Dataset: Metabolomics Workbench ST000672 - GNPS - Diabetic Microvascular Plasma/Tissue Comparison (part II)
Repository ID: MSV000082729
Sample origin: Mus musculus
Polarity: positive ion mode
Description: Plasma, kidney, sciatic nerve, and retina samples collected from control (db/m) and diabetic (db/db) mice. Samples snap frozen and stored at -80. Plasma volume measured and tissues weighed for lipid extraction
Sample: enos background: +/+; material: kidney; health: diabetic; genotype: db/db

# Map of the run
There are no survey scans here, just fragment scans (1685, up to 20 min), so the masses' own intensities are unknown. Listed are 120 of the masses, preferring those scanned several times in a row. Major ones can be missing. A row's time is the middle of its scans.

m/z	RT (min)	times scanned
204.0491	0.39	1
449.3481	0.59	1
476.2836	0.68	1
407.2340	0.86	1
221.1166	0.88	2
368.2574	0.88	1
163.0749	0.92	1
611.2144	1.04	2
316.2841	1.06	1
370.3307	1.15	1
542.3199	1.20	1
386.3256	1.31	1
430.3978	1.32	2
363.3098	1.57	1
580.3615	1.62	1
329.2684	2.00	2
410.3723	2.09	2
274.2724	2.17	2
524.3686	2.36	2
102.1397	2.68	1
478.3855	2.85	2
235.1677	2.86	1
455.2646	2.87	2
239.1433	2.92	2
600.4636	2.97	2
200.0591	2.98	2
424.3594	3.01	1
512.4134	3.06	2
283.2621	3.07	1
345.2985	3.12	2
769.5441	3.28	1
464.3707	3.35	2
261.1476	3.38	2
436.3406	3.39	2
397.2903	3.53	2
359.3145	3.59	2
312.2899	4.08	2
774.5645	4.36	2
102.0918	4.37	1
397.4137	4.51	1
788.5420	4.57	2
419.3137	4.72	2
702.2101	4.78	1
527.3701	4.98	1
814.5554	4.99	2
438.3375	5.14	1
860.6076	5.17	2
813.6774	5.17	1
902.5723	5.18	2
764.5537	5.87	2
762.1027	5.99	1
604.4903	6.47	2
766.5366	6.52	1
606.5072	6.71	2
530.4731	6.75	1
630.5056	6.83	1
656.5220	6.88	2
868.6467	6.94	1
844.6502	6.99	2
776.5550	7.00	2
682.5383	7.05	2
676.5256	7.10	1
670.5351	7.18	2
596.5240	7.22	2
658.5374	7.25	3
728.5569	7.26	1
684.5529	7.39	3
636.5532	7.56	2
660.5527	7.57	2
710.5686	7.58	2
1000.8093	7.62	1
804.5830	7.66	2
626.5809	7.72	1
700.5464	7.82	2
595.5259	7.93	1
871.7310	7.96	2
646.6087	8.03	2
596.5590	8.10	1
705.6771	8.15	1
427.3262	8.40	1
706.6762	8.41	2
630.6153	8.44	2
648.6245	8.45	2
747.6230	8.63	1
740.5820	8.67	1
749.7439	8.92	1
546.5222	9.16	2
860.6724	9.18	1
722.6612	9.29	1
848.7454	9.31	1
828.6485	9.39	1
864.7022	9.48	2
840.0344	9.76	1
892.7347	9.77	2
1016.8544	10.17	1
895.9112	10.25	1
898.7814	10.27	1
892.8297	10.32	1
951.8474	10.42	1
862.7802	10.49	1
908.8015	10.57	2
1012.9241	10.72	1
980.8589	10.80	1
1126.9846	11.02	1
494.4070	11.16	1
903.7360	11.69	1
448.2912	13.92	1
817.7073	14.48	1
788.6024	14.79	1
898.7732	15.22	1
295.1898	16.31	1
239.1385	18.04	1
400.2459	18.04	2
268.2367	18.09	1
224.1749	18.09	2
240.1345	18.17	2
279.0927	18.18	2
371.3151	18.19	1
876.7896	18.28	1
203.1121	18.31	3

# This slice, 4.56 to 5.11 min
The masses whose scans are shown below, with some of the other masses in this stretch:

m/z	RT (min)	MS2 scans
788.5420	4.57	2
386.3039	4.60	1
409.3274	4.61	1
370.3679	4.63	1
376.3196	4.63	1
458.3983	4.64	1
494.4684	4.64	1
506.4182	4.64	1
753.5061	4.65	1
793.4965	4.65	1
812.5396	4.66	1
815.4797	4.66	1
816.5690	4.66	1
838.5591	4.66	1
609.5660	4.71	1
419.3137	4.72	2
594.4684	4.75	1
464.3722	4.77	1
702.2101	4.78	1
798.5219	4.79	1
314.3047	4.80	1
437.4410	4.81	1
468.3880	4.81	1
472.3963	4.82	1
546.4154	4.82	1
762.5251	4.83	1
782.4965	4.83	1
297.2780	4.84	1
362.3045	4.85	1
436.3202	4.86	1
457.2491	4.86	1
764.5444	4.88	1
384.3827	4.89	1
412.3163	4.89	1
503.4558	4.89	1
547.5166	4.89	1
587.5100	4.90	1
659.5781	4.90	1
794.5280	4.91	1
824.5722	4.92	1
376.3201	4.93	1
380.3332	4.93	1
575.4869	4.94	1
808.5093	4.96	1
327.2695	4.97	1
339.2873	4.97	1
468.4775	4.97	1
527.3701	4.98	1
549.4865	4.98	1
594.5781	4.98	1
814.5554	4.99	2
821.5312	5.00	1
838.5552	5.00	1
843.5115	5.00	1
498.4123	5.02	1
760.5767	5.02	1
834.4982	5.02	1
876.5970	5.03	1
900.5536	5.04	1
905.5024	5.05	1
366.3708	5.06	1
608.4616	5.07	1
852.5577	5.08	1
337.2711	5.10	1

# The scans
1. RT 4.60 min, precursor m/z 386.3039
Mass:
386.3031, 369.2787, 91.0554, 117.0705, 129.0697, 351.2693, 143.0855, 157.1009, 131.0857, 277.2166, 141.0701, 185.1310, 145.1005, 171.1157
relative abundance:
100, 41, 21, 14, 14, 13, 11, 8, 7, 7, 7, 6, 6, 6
Best ion formula, uncertain: C25H40NO2+.
Assigned peaks:
- 117.0705 = C9H9+
- 129.0697 = C10H9+
- 131.0857 = C10H11+
- 141.0701 = C11H9+
- 143.0855 = C11H11+
- 145.1005 = C11H13+
- 157.1009 = C12H13+
- 277.2166 = C18H29O2+ loss of C7H11N
- 351.2693 = C25H35O+ loss of H2O + NH3
- 369.2787 = C25H37O2+ loss of NH3
- 386.3031 = precursor

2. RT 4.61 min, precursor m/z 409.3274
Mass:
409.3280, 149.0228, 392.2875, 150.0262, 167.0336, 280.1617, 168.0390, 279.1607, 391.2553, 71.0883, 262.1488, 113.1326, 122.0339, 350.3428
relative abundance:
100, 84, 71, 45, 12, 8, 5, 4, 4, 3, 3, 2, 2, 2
Best ion formula, uncertain: C23H46NaO4+. Another ion of the same compound would help confirm this.

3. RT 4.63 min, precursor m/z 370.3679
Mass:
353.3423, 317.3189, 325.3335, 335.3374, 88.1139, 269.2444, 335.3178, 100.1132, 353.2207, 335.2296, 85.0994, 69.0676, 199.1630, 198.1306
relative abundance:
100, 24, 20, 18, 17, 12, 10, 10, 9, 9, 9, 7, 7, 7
Best ion formula, uncertain: C23H48NO2+.
Assigned peaks:
- 317.3189 = C23H41+ loss of 2 H2O + NH3
- 353.3423 = C23H45O2+ loss of NH3

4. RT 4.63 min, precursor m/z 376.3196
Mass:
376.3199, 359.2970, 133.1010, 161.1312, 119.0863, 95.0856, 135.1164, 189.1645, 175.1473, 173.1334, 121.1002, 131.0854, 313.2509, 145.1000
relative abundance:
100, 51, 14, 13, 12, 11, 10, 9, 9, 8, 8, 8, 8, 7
Ion formula C24H42NO2+; adduct and structure open.
Assigned peaks:
- 95.0856 = C7H11+
- 119.0863 = C9H11+
- 131.0854 = C10H11+
- 133.1010 = C10H13+
- 135.1164 = C10H15+
- 173.1334 = C13H17+
- 175.1473 = C13H19+
- 189.1645 = C14H21+ loss of C10H21NO2
- 313.2509 = C22H33O+
- 376.3199 = precursor

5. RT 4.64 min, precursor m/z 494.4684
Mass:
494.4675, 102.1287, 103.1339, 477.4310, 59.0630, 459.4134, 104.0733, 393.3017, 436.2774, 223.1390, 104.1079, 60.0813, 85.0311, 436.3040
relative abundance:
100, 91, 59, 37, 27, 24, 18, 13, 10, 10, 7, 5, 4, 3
By mass alone: 104.1079 C5H14NO+, 102.1287 C6H16N+, 60.0813 C3H10N+. No confident formula. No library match.

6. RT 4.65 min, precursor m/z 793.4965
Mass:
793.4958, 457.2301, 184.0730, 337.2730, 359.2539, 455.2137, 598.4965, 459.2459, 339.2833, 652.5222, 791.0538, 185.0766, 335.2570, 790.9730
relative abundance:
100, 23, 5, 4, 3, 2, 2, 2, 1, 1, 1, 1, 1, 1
Best ion formula, uncertain: C42H75NaO10P+.
Assigned peaks:
- 359.2539 = C21H36NaO3+
- 457.2301 = C21H39NaO7P+
- 459.2459 = C21H41NaO7P+
- 793.4958 = precursor

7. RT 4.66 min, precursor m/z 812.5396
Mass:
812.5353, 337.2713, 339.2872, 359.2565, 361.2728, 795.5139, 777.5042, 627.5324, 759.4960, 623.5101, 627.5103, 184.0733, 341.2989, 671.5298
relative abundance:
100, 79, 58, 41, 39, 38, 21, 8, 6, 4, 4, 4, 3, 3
Neutral losses: NH3 to 795.5139, H2O + NH3 to 777.5042. No confident formula. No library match.

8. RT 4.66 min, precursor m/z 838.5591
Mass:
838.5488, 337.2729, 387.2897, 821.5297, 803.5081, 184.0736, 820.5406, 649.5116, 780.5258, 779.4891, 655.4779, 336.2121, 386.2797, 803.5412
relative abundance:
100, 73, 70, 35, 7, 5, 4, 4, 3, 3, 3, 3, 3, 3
Ion formula C46H81NO10P+; adduct and structure open. Likely class: Glycerophospholipids.
Assigned peaks:
- 184.0736 = C5H15NO4P+
- 337.2729 = C21H37O3+
- 387.2897 = C25H39O3+
- 779.4891 = C43H72O10P+ loss of C3H9N
- 821.5297 = C46H78O10P+ loss of NH3

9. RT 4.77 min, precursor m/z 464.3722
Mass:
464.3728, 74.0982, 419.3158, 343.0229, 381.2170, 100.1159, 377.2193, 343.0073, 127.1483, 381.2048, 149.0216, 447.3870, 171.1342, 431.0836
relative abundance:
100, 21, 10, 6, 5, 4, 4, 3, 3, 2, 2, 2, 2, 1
Best ion formula, uncertain: C28H50NO4+. A better scan would help confirm this.

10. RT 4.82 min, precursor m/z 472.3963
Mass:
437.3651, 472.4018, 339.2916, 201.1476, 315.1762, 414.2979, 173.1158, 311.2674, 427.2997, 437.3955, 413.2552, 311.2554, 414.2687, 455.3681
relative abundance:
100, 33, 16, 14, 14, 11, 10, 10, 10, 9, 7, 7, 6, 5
Best ion formula, uncertain: C27H54NO5+.
Assigned peaks:
- 201.1476 = C11H21O3+
- 339.2916 = C24H37N+•
- 437.3651 = C27H49O4+ loss of H2O + NH3
- 472.4018 = precursor

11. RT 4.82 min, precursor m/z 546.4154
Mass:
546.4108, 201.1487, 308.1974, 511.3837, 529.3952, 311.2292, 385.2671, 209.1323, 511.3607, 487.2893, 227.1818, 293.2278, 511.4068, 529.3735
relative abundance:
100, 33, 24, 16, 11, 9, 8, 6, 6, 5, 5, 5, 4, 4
No confident formula. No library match.

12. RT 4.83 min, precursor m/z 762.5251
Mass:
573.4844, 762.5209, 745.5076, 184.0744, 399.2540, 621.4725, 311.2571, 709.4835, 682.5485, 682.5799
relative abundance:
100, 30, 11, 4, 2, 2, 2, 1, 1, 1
PG 34:3, C40H73O10P, [M+NH4]+; phosphatidylglycerol (or its isomer BMP) by its class-specific fragments. Only the total of carbons and double bonds is known.
Assigned peaks:
- 573.4844 = C37H65O4+
- 762.5209 = precursor

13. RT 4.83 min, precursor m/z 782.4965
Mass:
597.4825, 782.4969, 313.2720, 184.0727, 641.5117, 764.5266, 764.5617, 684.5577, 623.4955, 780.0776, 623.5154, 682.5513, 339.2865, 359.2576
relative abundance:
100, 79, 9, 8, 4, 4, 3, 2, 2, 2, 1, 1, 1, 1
Lipid: PS 36:5 (C42H72NO10P, [M+H]+).
Assigned peaks:
- 313.2720 = C19H37O3+
- 641.5117 = C41H69O5+ loss of CH4NO5P
- 782.4969 = precursor

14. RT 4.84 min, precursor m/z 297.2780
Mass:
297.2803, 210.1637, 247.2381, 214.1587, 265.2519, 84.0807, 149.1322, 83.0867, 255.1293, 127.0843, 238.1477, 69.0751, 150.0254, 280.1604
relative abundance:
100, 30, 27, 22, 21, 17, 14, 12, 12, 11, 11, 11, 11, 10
Neutral losses: CH4O to 265.2519. By mass alone: 84.0807 C5H10N+. Often a marker: 84.0807 (lysine or pipecolate immonium); isomers are possible. No confident formula. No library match.

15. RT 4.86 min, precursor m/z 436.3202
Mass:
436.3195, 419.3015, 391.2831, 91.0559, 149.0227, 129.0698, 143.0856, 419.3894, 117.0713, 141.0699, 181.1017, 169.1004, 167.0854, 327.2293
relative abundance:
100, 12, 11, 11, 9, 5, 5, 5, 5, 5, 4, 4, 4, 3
By mass alone: 169.1004 C13H13+, 143.0856 C11H11+, 141.0699 C11H9+, 129.0698 C10H9+. No confident formula. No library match.

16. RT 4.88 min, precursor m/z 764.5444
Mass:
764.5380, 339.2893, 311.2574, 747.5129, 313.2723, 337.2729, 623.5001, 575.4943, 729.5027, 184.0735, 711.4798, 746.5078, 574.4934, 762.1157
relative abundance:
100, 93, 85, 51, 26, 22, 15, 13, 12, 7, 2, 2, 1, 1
Best ion formula, uncertain: C40H79NO10P+.
Assigned peaks:
- 184.0735 = C5H15NO4P+
- 311.2574 = C19H35O3+
- 313.2723 = C19H37O3+
- 337.2729 = C21H37O3+
- 339.2893 = C21H39O3+
- 623.5001 = C34H72O7P+ loss of C6H7NO3
- 729.5027 = C40H74O9P+ loss of H2O + NH3
- 747.5129 = C40H76O10P+ loss of NH3
- 764.5380 = precursor

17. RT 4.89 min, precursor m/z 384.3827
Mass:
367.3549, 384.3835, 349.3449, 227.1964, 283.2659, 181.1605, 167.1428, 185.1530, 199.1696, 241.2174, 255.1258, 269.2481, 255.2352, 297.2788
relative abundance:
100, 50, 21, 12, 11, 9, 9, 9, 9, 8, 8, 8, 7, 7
Ion formula C24H50NO2+; adduct and structure open. Likely class: Fatty Acyls.
Assigned peaks:
- 167.1428 = C11H19O+
- 185.1530 = C11H21O2+ loss of C13H29N
- 199.1696 = C12H23O2+ loss of C12H27N
- 241.2174 = C15H29O2+ loss of C9H21N
- 269.2481 = C17H33O2+ loss of C7H17N
- 297.2788 = C19H37O2+ loss of C5H13N
- 349.3449 = C24H45O+ loss of H2O + NH3
- 367.3549 = C24H47O2+ loss of NH3
- 384.3835 = precursor

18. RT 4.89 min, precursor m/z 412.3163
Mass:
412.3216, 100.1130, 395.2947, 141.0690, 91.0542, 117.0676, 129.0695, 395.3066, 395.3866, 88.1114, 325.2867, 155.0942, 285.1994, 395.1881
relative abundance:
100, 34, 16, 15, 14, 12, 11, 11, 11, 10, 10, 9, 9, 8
By mass alone: 141.0690 C11H9+, 129.0695 C10H9+, 100.1130 C6H14N+, 91.0542 C7H7+, 88.1114 C5H14N+. Often a marker: 91.0542 (benzyl or tropylium); isomers are possible. No confident formula. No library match.

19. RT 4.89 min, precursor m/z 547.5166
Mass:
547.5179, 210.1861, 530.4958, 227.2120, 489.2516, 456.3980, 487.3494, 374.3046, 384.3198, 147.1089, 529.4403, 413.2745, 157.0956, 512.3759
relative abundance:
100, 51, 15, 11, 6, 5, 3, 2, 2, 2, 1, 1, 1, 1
Candidate ion formulas, none certain: C35H67N2O2+, score 0.63. Assuming C35H67N2O2+: peaks explained: 530.4958 C35H64NO2+, 227.2120 C13H27N2O+, 210.1861 C13H24NO+. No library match.

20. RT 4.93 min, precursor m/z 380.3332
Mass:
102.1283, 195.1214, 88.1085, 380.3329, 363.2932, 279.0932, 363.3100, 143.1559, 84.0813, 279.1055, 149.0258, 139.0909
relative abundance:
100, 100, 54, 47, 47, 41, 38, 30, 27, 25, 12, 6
By mass alone: 102.1283 C6H16N+, 84.0813 C5H10N+. Often a marker: 84.0813 (lysine or pipecolate immonium); isomers are possible. No confident formula. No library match.

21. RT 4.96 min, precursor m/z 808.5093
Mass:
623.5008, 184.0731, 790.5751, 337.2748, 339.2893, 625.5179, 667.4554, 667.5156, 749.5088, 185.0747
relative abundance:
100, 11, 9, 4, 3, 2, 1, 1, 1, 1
Lipid: PS 38:6 (C44H74NO10P, [M+H]+). Sum composition; the individual chains are not resolved.

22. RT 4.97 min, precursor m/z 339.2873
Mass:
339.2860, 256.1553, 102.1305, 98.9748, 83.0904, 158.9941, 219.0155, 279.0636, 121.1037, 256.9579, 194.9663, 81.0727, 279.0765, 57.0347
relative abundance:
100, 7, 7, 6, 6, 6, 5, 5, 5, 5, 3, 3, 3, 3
No confident formula. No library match.

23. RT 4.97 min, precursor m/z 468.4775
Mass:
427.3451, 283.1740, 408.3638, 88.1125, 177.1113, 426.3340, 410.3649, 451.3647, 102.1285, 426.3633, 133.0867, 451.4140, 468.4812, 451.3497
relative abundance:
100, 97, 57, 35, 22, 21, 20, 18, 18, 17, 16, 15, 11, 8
By mass alone: 133.0867 C6H13O3+, 102.1285 C6H16N+, 88.1125 C5H14N+. Often a marker: 133.0867 (polyethylene glycol unit); isomers are possible. No confident formula. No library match.

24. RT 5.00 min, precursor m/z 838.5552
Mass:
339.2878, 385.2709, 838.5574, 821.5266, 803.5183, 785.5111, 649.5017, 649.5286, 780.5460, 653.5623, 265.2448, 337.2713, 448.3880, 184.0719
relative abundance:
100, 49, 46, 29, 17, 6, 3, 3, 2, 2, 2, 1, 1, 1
Best ion formula, uncertain: C46H81NO10P+.
Assigned peaks:
- 339.2878 = C21H39O3+
- 385.2709 = C18H42O6P+
- 785.5111 = C46H74O8P+ loss of 2 H2O + NH3
- 803.5183 = C46H76O9P+ loss of H2O + NH3
- 838.5574 = precursor

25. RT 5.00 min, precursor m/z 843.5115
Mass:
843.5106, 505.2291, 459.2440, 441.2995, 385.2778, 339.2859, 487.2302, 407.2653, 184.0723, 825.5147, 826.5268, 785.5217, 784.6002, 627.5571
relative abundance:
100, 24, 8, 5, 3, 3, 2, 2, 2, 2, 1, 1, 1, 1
Ion formula C46H77NaO10P+; adduct and structure open.

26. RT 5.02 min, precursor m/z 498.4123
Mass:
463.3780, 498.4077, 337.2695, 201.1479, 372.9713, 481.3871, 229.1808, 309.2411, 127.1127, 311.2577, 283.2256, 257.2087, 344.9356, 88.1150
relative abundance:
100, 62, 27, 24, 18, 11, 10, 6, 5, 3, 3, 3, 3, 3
Neutral losses: NH3 to 481.3871, H2O + NH3 to 463.3780. Candidate ion formulas, none certain: C29H56NO5+, score 0.88. The first would be C29H52O5 as [M+NH4]+. Assuming C29H56NO5+: fragments: 481.3871 C29H53O5+, 463.3780 C29H51O4+, 309.2411 C19H33O3+, 229.1808 C13H25O3+, 201.1479 C11H21O3+, 127.1127 C8H15O+. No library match.

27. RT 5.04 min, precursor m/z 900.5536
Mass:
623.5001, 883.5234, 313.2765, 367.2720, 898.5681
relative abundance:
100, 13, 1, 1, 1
Lipid: PI 38:6 (C47H79O13P, [M+NH4]+). Sum composition; the individual chains are not resolved.

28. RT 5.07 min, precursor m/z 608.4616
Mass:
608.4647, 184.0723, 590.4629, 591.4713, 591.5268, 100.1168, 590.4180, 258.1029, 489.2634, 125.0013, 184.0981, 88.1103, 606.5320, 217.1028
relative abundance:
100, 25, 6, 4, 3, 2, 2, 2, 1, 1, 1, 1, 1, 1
A weak lead: LPC 24:0, C32H66NO7P, [M+H]+.
Assigned peaks:
- 184.0723 = C5H15NO4P+
- 608.4647 = precursor

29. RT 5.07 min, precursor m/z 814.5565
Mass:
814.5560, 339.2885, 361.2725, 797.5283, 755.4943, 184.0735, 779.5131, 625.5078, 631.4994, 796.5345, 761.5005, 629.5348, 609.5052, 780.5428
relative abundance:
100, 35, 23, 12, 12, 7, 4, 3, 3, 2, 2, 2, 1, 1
Ion C44H81NO10P+, likely [M+NH4]+ of C44H77O10P; structure open. Likely class: Glycerophospholipids.
Assigned peaks:
- 184.0735 = C5H15NO4P+
- 339.2885 = C21H39O3+
- 361.2725 = C23H37O3+
- 629.5348 = C37H73O7+ loss of C7H8NO3P
- 797.5283 = C44H78O10P+ loss of NH3
- 814.5560 = precursor

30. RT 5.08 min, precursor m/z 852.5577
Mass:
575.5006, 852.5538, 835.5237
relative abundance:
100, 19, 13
Ion C43H83NO13P+, likely [M+NH4]+ of C43H79O13P; structure open. Likely class: Glycerophospholipids.
Assigned peaks:
- 575.5006 = C37H67O4+
- 852.5538 = precursor

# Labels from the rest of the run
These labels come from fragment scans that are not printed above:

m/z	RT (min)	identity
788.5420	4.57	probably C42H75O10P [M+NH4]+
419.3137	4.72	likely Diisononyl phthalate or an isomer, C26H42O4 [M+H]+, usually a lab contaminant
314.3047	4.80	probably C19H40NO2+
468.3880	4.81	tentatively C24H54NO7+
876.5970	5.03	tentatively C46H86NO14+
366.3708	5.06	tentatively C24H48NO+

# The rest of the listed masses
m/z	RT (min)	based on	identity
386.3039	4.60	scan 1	tentatively C25H40NO2+
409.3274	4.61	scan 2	tentatively C23H46NaO4+
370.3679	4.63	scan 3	tentatively C23H48NO2+
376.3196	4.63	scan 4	C24H42NO2+
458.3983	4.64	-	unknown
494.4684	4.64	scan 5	unknown
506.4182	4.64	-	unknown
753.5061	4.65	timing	probably [M+H-H2O]+ of the molecule that gives 788.5420 (C42H75O10P)
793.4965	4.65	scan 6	tentatively C42H75NaO10P+
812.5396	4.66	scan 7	unknown
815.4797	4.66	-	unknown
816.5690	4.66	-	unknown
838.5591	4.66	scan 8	C46H81NO10P+
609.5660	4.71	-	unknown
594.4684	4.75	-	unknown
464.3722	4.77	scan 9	tentatively C28H50NO4+
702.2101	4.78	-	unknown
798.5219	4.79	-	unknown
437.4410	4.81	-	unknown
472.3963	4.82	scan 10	tentatively C27H54NO5+
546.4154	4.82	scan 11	unknown
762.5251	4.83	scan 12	PG 34:3 or its isomer BMP, C40H73O10P [M+NH4]+
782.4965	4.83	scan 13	PS 36:5, C42H72NO10P [M+H]+
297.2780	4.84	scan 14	unknown
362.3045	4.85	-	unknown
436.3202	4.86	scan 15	unknown
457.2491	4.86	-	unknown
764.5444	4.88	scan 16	tentatively C40H79NO10P+
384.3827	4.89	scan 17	C24H50NO2+
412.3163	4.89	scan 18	unknown
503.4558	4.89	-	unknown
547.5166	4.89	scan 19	unknown
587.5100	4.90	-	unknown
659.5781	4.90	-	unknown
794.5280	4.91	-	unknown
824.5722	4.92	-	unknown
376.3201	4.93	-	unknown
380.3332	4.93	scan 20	unknown
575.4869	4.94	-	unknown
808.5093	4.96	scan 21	PS 38:6, C44H74NO10P [M+H]+
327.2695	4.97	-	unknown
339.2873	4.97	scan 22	unknown
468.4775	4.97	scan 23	unknown
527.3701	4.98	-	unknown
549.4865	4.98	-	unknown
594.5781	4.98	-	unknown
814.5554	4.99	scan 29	probably C44H77O10P [M+NH4]+
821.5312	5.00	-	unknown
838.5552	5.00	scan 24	tentatively C46H81NO10P+
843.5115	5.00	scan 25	probably C46H77NaO10P+
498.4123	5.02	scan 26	unknown
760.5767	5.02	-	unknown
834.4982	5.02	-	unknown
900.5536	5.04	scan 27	PI 38:6, C47H79O13P [M+NH4]+
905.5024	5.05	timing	probably [M+Na]+ of the molecule that gives 900.5536 (PI 38:6)
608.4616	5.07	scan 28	tentatively LPC 24:0, C32H66NO7P [M+H]+
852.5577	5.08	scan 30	probably C43H79O13P [M+NH4]+
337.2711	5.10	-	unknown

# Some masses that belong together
- At 4.57 min, 2 masses probably come from one molecule, C42H75O10P: 788.5420 [M+NH4]+ and 753.5061 [M+H-H2O]+.
- At 5.04 min, 2 masses probably come from one molecule, PI 38:6 (C47H79O13P): 900.5536 [M+NH4]+ and 905.5024 [M+Na]+.